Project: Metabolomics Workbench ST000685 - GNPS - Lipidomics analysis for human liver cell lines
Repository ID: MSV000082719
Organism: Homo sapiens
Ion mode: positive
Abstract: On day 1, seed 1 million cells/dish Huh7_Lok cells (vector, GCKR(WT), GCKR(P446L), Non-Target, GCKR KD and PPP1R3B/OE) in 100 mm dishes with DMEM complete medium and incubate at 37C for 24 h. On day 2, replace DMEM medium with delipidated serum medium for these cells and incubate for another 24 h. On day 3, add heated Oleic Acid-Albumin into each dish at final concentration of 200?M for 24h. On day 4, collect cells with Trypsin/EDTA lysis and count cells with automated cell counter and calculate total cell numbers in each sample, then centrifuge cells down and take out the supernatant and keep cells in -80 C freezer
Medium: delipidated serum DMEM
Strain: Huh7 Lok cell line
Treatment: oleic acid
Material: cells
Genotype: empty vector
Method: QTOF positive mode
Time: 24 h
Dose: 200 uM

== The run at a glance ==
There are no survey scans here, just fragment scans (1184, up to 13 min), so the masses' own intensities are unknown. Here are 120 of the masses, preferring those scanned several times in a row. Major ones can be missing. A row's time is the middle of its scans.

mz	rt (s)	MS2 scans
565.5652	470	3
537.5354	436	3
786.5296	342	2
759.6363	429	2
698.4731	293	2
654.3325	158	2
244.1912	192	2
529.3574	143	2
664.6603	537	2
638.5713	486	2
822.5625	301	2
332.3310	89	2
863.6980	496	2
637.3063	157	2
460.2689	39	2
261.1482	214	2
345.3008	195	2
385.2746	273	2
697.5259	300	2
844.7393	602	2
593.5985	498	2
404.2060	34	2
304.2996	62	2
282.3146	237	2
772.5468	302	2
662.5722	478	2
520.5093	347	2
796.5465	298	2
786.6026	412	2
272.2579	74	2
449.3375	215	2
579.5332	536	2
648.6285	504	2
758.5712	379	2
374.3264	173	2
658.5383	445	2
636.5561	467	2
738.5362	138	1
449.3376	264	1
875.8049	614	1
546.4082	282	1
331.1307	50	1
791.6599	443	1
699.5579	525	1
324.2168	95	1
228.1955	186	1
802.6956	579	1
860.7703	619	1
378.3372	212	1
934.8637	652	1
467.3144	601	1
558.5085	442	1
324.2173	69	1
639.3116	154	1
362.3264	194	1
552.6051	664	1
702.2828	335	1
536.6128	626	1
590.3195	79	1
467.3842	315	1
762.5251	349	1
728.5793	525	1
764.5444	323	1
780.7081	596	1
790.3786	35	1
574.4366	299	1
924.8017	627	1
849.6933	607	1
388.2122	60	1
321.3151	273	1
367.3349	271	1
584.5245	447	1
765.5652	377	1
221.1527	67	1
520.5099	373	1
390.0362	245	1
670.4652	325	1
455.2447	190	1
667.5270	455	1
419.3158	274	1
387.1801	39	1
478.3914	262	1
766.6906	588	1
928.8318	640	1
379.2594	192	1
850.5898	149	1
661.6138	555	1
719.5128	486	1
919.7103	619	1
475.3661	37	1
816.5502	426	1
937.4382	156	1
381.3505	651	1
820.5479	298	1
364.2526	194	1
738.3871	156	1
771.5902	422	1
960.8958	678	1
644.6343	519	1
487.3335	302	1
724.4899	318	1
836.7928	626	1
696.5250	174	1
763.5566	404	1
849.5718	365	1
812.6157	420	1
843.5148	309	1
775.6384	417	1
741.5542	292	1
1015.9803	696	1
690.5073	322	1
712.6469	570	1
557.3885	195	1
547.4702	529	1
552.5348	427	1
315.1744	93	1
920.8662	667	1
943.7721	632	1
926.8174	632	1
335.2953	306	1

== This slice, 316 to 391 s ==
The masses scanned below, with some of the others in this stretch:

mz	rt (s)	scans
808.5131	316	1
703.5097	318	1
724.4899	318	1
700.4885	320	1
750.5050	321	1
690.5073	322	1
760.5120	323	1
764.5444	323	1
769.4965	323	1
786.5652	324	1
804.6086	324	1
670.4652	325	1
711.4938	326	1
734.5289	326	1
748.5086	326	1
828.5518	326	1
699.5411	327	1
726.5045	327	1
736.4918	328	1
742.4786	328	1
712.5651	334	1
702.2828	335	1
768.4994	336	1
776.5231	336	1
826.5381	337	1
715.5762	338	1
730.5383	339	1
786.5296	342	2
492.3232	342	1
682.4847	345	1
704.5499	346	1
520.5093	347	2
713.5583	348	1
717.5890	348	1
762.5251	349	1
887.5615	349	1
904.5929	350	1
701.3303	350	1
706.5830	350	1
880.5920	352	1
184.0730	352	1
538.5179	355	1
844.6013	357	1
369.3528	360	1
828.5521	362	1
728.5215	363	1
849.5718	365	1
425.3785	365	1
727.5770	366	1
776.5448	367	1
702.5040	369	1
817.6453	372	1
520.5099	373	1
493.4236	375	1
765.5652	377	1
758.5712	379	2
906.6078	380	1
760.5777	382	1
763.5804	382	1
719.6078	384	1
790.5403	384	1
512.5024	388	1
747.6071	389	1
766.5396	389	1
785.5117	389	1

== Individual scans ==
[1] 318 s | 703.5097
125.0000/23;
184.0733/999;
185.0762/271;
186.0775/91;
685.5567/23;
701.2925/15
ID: Lipid PC 30:2 (C38H72NO8P, [M+H]+); chains and positions are not fixed. The selected precursor is its M+1 isotope peak.

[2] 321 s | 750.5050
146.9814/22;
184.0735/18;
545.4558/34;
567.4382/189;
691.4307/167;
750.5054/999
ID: Likely formula C40H74NO8P ([M+Na]+, ion C40H74NNaO8P+). Likely class: Glycerophospholipids.
Fragment ions: 750.5054 C40H74NNaO8P+ (precursor); 691.4307 C37H65NaO8P+ (C3H9N lost); 146.9814 C2H5NaO4P+

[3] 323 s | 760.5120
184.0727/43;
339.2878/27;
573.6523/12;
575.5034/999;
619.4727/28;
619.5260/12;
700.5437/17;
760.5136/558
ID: PS 34:2, C40H74NO10P, [M+H]+; phosphatidylserine by its class-specific fragments.
Fragment ions: 760.5136 C40H75NO10P+ (precursor); 575.5034 C37H67O4+

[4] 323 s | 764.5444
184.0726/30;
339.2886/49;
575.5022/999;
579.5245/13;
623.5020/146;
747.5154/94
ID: Lipid: PG 34:2 (C40H75O10P, [M+NH4]+). Sum composition; the individual chains are not resolved.
Fragment ions: 747.5154 C40H76O10P+ (NH3 lost); 623.5020 C34H72O7P+; 575.5022 C37H67O4+; 339.2886 C21H39O3+

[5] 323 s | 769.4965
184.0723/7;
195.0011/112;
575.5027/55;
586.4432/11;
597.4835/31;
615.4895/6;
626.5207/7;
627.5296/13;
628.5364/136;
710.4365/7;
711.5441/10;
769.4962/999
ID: Appears at about the same time as scan 4, and together they fit one molecule, C40H75O10P, as [M+NH4]+ there and [M+Na]+ here. That would make the ion C40H75NaO10P+.
Fragment ions: 769.4962 C40H75NaO10P+ (precursor); 627.5296 C39H72NaO4+

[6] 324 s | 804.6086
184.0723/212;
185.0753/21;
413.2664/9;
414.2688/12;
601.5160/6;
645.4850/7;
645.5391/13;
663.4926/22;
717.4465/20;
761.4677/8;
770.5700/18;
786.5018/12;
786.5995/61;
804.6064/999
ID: A weak lead: PC 36:1;O, C44H86NO9P, [M+H]+. A better scan would help confirm this.
Fragment ions: 804.6064 C44H87NO9P+ (precursor); 786.5995 C44H85NO8P+ (H2O lost); 770.5700 C43H81NO8P+; 663.4926 C36H72O8P+; 645.5391 C41H74O3P+; 184.0723 C5H15NO4P+

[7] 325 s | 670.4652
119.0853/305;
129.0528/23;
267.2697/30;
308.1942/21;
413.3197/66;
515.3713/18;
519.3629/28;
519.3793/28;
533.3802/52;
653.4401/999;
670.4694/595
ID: Likely formula C40H60O7 ([M+NH4]+, ion C40H64NO7+).
Fragment ions: 670.4694 C40H64NO7+ (precursor); 653.4401 C40H61O7+ (NH3 lost); 533.3802 C32H53O6+; 119.0853 C9H11+

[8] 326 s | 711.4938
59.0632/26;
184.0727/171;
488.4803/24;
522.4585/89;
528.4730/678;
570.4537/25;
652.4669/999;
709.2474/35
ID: Best ion formula, uncertain: C42H67N2O7+. Another ion of the same compound would help confirm this.
Fragment ions: 652.4669 C41H64O6+•

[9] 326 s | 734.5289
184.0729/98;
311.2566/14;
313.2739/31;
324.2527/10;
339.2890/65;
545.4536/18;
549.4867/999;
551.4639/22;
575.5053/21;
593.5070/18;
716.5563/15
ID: Tentative formulas, best first: C39H77NO9P+ 0.19.

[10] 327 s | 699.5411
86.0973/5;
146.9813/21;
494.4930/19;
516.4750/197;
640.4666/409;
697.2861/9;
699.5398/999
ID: Likely formula C37H77N2O6P ([M+Na]+, ion C37H77N2NaO6P+).
Fragment ions: 699.5398 C37H77N2NaO6P+ (precursor); 640.4666 C34H68NNaO6P+ (C3H9N lost); 494.4930 C32H64NO2+; 146.9813 C2H5NaO4P+

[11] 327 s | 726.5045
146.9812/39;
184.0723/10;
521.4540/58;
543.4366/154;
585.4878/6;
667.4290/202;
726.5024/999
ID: Lipid PC 30:1 (C38H74NO8P, [M+Na]+); chains and positions are not fixed.
Fragment ions: 726.5024 C38H74NNaO8P+ (precursor); 667.4290 C35H65NaO8P+ (C3H9N lost); 146.9812 C2H5NaO4P+

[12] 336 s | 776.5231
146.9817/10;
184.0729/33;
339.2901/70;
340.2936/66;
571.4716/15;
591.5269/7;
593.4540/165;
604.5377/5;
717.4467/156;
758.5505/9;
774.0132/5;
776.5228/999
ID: Likely the lipid PC 36:7 (C44H74NO8P, [M+H]+).
Fragment ions: 776.5228 C44H75NO8P+ (precursor); 717.4467 C41H66O8P+ (C3H9N lost); 571.4716 C37H63O4+; 339.2901 C21H39O3+; 184.0729 C5H15NO4P+

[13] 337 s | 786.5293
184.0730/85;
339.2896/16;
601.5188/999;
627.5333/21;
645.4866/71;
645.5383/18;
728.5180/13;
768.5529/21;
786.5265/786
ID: Lipid: PS 36:3 (C42H76NO10P, [M+H]+).
Fragment ions: 786.5265 C42H77NO10P+ (precursor); 645.4866 C36H70O7P+; 601.5188 C39H69O4+

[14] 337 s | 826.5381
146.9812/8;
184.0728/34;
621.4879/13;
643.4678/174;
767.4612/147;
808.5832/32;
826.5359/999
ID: Likely formula C46H78NO8P ([M+Na]+, ion C46H78NNaO8P+). Likely class: Glycerophospholipids.
Fragment ions: 826.5359 C46H78NNaO8P+ (precursor); 767.4612 C43H69NaO8P+ (C3H9N lost); 146.9812 C2H5NaO4P+

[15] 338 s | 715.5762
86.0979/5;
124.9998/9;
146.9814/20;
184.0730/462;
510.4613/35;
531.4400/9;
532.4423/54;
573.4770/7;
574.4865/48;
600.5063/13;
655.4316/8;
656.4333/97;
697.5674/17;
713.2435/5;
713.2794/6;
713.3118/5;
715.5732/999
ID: Likely the lipid SM 35:2;O2 (C40H79N2O6P, [M+H]+).
Fragment ions: 715.5732 C40H80N2O6P+ (precursor); 184.0730 C5H15NO4P+

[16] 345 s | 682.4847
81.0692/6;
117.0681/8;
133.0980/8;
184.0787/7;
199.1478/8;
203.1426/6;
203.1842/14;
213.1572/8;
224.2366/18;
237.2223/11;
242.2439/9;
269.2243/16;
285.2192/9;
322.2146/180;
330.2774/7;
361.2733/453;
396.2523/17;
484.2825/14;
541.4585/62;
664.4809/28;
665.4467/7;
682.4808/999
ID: Best ion formula, uncertain: C38H69NO7P+.
Fragment ions: 682.4808 C38H69NO7P+ (precursor); 541.4585 C36H61O3+; 361.2733 C23H37O3+

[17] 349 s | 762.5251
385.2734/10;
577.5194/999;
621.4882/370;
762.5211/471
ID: Likely formula C40H76NO10P ([M+H]+, ion C40H77NO10P+). Likely class: Glycerophospholipids.
Fragment ions: 762.5211 C40H77NO10P+ (precursor); 577.5194 C37H69O4+

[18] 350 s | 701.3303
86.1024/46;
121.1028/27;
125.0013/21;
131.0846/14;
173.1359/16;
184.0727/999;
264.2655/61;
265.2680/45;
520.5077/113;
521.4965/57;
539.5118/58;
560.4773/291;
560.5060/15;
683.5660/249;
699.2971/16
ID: Unknown.

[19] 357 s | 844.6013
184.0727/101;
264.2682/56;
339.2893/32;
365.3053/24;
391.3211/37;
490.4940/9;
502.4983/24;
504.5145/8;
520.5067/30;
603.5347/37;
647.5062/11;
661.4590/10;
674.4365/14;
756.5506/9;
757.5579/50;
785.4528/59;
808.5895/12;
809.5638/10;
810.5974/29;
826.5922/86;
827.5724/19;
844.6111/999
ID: Mass differences fit NH3 to 827.5724, H2O to 826.5922, H2O + NH3 to 809.5638.

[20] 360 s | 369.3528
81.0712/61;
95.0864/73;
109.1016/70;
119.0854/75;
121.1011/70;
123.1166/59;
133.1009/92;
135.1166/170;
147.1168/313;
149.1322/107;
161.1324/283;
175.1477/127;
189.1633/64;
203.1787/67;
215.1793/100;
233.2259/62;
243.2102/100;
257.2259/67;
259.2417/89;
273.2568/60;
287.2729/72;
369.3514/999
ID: Composition C27H45+; not identified further. Likely class: Steroids and steroid derivatives.
Fragment ions: 369.3514 C27H45+ (precursor); 287.2729 C21H35+ (C6H10 lost); 273.2568 C20H33+ (C7H12 lost); 259.2417 C19H31+; 257.2259 C19H29+; 243.2102 C18H27+; 233.2259 C17H29+; 215.1793 C16H23+; 203.1787 C15H23+; 189.1633 C14H21+; 175.1477 C13H19+; 161.1324 C12H17+; 149.1322 C11H17+; 147.1168 C11H15+; 135.1166 C10H15+; 133.1009 C10H13+; 123.1166 C9H15+; 121.1011 C9H13+; 119.0854 C9H11+; 109.1016 C8H13+

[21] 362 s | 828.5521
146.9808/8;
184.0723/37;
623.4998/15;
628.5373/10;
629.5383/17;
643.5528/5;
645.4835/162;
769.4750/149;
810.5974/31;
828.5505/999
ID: Likely formula C46H80NO8P ([M+Na]+, ion C46H80NNaO8P+). Likely class: Glycerophospholipids.
Fragment ions: 828.5505 C46H80NNaO8P+ (precursor); 769.4750 C43H71NaO8P+ (C3H9N lost); 146.9808 C2H5NaO4P+

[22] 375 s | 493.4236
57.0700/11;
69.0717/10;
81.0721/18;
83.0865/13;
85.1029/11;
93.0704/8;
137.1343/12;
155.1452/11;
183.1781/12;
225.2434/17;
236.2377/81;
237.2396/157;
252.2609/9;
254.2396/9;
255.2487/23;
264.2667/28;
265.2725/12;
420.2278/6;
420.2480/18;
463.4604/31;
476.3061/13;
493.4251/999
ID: Low-mass fragments fit 93.0704 C7H9+, 57.0700 C4H9+.

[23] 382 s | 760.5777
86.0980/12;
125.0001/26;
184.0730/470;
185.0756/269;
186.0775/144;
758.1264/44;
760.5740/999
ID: Likely the lipid PC 34:2 (C42H80NO8P, [M+H]+). The selected precursor is its M+2 isotope peak.

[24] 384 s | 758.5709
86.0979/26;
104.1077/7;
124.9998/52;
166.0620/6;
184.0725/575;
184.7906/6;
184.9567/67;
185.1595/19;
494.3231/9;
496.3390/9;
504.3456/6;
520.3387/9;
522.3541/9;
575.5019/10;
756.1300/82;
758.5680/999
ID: [M+H]+ of PC 34:2, C42H80NO8P (rule-based lipid annotation).
Fragment ions: 758.5680 C42H81NO8P+ (precursor); 184.0725 C5H15NO4P+; 124.9998 C2H6O4P+

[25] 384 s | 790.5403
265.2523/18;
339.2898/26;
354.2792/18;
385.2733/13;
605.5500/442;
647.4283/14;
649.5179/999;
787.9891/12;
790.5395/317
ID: Lipid: PE 40:7 (C45H76NO8P, [M+H]+). Only the total of carbons and double bonds is known.
Fragment ions: 790.5395 C45H77NO8P+ (precursor); 649.5179 C43H69O4+; 605.5500 C39H73O4+

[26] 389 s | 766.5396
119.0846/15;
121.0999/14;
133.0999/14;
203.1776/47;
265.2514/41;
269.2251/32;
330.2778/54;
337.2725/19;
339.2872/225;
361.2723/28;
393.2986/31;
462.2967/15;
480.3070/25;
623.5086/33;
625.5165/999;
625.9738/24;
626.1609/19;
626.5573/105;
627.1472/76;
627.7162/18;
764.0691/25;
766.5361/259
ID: [M+H]+ of PE 38:5, C43H76NO8P (rule-based lipid annotation). Only the total of carbons and double bonds is known.
Fragment ions: 766.5361 C43H77NO8P+ (precursor); 339.2872 C21H39O3+; 330.2778 C22H36NO+; 265.2514 C18H33O+

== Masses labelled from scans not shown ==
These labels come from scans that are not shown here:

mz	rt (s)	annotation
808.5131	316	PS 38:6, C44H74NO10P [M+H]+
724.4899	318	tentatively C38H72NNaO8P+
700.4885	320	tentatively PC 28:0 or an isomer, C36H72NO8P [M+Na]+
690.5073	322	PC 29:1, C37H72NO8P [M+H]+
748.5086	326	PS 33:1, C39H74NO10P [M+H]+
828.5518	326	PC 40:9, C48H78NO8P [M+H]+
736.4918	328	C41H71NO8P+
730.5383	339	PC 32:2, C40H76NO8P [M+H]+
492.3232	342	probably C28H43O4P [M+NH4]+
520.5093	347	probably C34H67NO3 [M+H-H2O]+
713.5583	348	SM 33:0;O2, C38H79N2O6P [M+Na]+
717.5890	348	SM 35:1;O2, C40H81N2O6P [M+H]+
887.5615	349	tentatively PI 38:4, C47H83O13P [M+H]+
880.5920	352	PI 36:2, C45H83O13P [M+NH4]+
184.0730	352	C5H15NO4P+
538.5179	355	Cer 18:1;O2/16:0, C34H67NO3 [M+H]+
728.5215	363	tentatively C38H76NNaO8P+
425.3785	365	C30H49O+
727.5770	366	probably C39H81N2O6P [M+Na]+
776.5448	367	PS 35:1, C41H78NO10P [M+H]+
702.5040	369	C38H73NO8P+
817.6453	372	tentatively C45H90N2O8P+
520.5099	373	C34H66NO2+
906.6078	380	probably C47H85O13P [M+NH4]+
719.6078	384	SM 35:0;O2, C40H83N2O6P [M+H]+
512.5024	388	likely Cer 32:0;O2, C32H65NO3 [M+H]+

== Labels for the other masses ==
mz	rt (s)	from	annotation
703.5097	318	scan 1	perhaps an isotope peak of C38H73NO8P+
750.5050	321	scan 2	probably C40H74NO8P [M+Na]+
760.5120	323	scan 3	PS 34:2, C40H74NO10P [M+H]+
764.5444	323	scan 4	PG 34:2 or its isomer BMP, C40H75O10P [M+NH4]+
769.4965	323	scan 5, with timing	probably [M+Na]+ of the molecule that gives 764.5444 (PG 34:2 or its isomer BMP)
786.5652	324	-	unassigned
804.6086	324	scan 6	tentatively PC 36:1;O, C44H86NO9P [M+H]+
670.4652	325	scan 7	probably C40H60O7 [M+NH4]+
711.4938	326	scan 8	tentatively C42H67N2O7+
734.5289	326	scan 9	unassigned
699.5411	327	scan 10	probably C37H77N2O6P [M+Na]+
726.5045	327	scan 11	PC 30:1, C38H74NO8P [M+Na]+
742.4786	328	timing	probably [M+K]+ of the molecule that gives 726.5045 (PC 30:1)
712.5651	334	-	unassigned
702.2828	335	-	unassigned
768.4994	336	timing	probably [M+K]+ of the molecule that gives 730.5383 (PC 32:2)
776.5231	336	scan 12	likely PC 36:7, C44H74NO8P [M+H]+
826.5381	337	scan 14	probably C46H78NO8P [M+Na]+
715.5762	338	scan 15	likely SM 35:2;O2, C40H79N2O6P [M+H]+
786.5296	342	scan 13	PS 36:3, C42H76NO10P [M+H]+
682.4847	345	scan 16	tentatively C38H69NO7P+
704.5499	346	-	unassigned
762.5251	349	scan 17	probably C40H76NO10P [M+H]+
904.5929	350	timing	probably [M+NH4]+ of the molecule that gives 887.5615 (tentatively PI 38:4)
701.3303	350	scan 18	unassigned
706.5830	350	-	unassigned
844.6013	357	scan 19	unassigned
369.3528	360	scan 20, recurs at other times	C27H45+ (perhaps background, or a peak's tail)
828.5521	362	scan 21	probably C46H80NO8P [M+Na]+
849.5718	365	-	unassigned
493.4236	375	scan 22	unassigned
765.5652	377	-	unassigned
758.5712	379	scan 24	PC 34:2, C42H80NO8P [M+H]+
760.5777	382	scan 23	perhaps an isotope peak of C42H81NO8P+
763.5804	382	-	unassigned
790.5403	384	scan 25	PE 40:7, C45H76NO8P [M+H]+
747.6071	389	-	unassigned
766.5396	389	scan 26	PE 38:5, C43H76NO8P [M+H]+
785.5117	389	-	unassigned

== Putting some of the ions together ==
- At 323 s, 2 masses probably come from one molecule, PG 34:2 or its isomer BMP (C40H75O10P): 764.5444 [M+NH4]+ and 769.4965 [M+Na]+.
- At 327 s, 2 masses probably come from one molecule, PC 30:1 (C38H74NO8P): 726.5045 [M+Na]+ and 742.4786 [M+K]+.
- At 339 s, 2 masses probably come from one molecule, PC 32:2 (C40H76NO8P): 730.5383 [M+H]+ and 768.4994 [M+K]+.
- At 349 s, 2 masses probably come from one molecule, tentatively PI 38:4 (C47H83O13P): 887.5615 [M+H]+ and 904.5929 [M+NH4]+.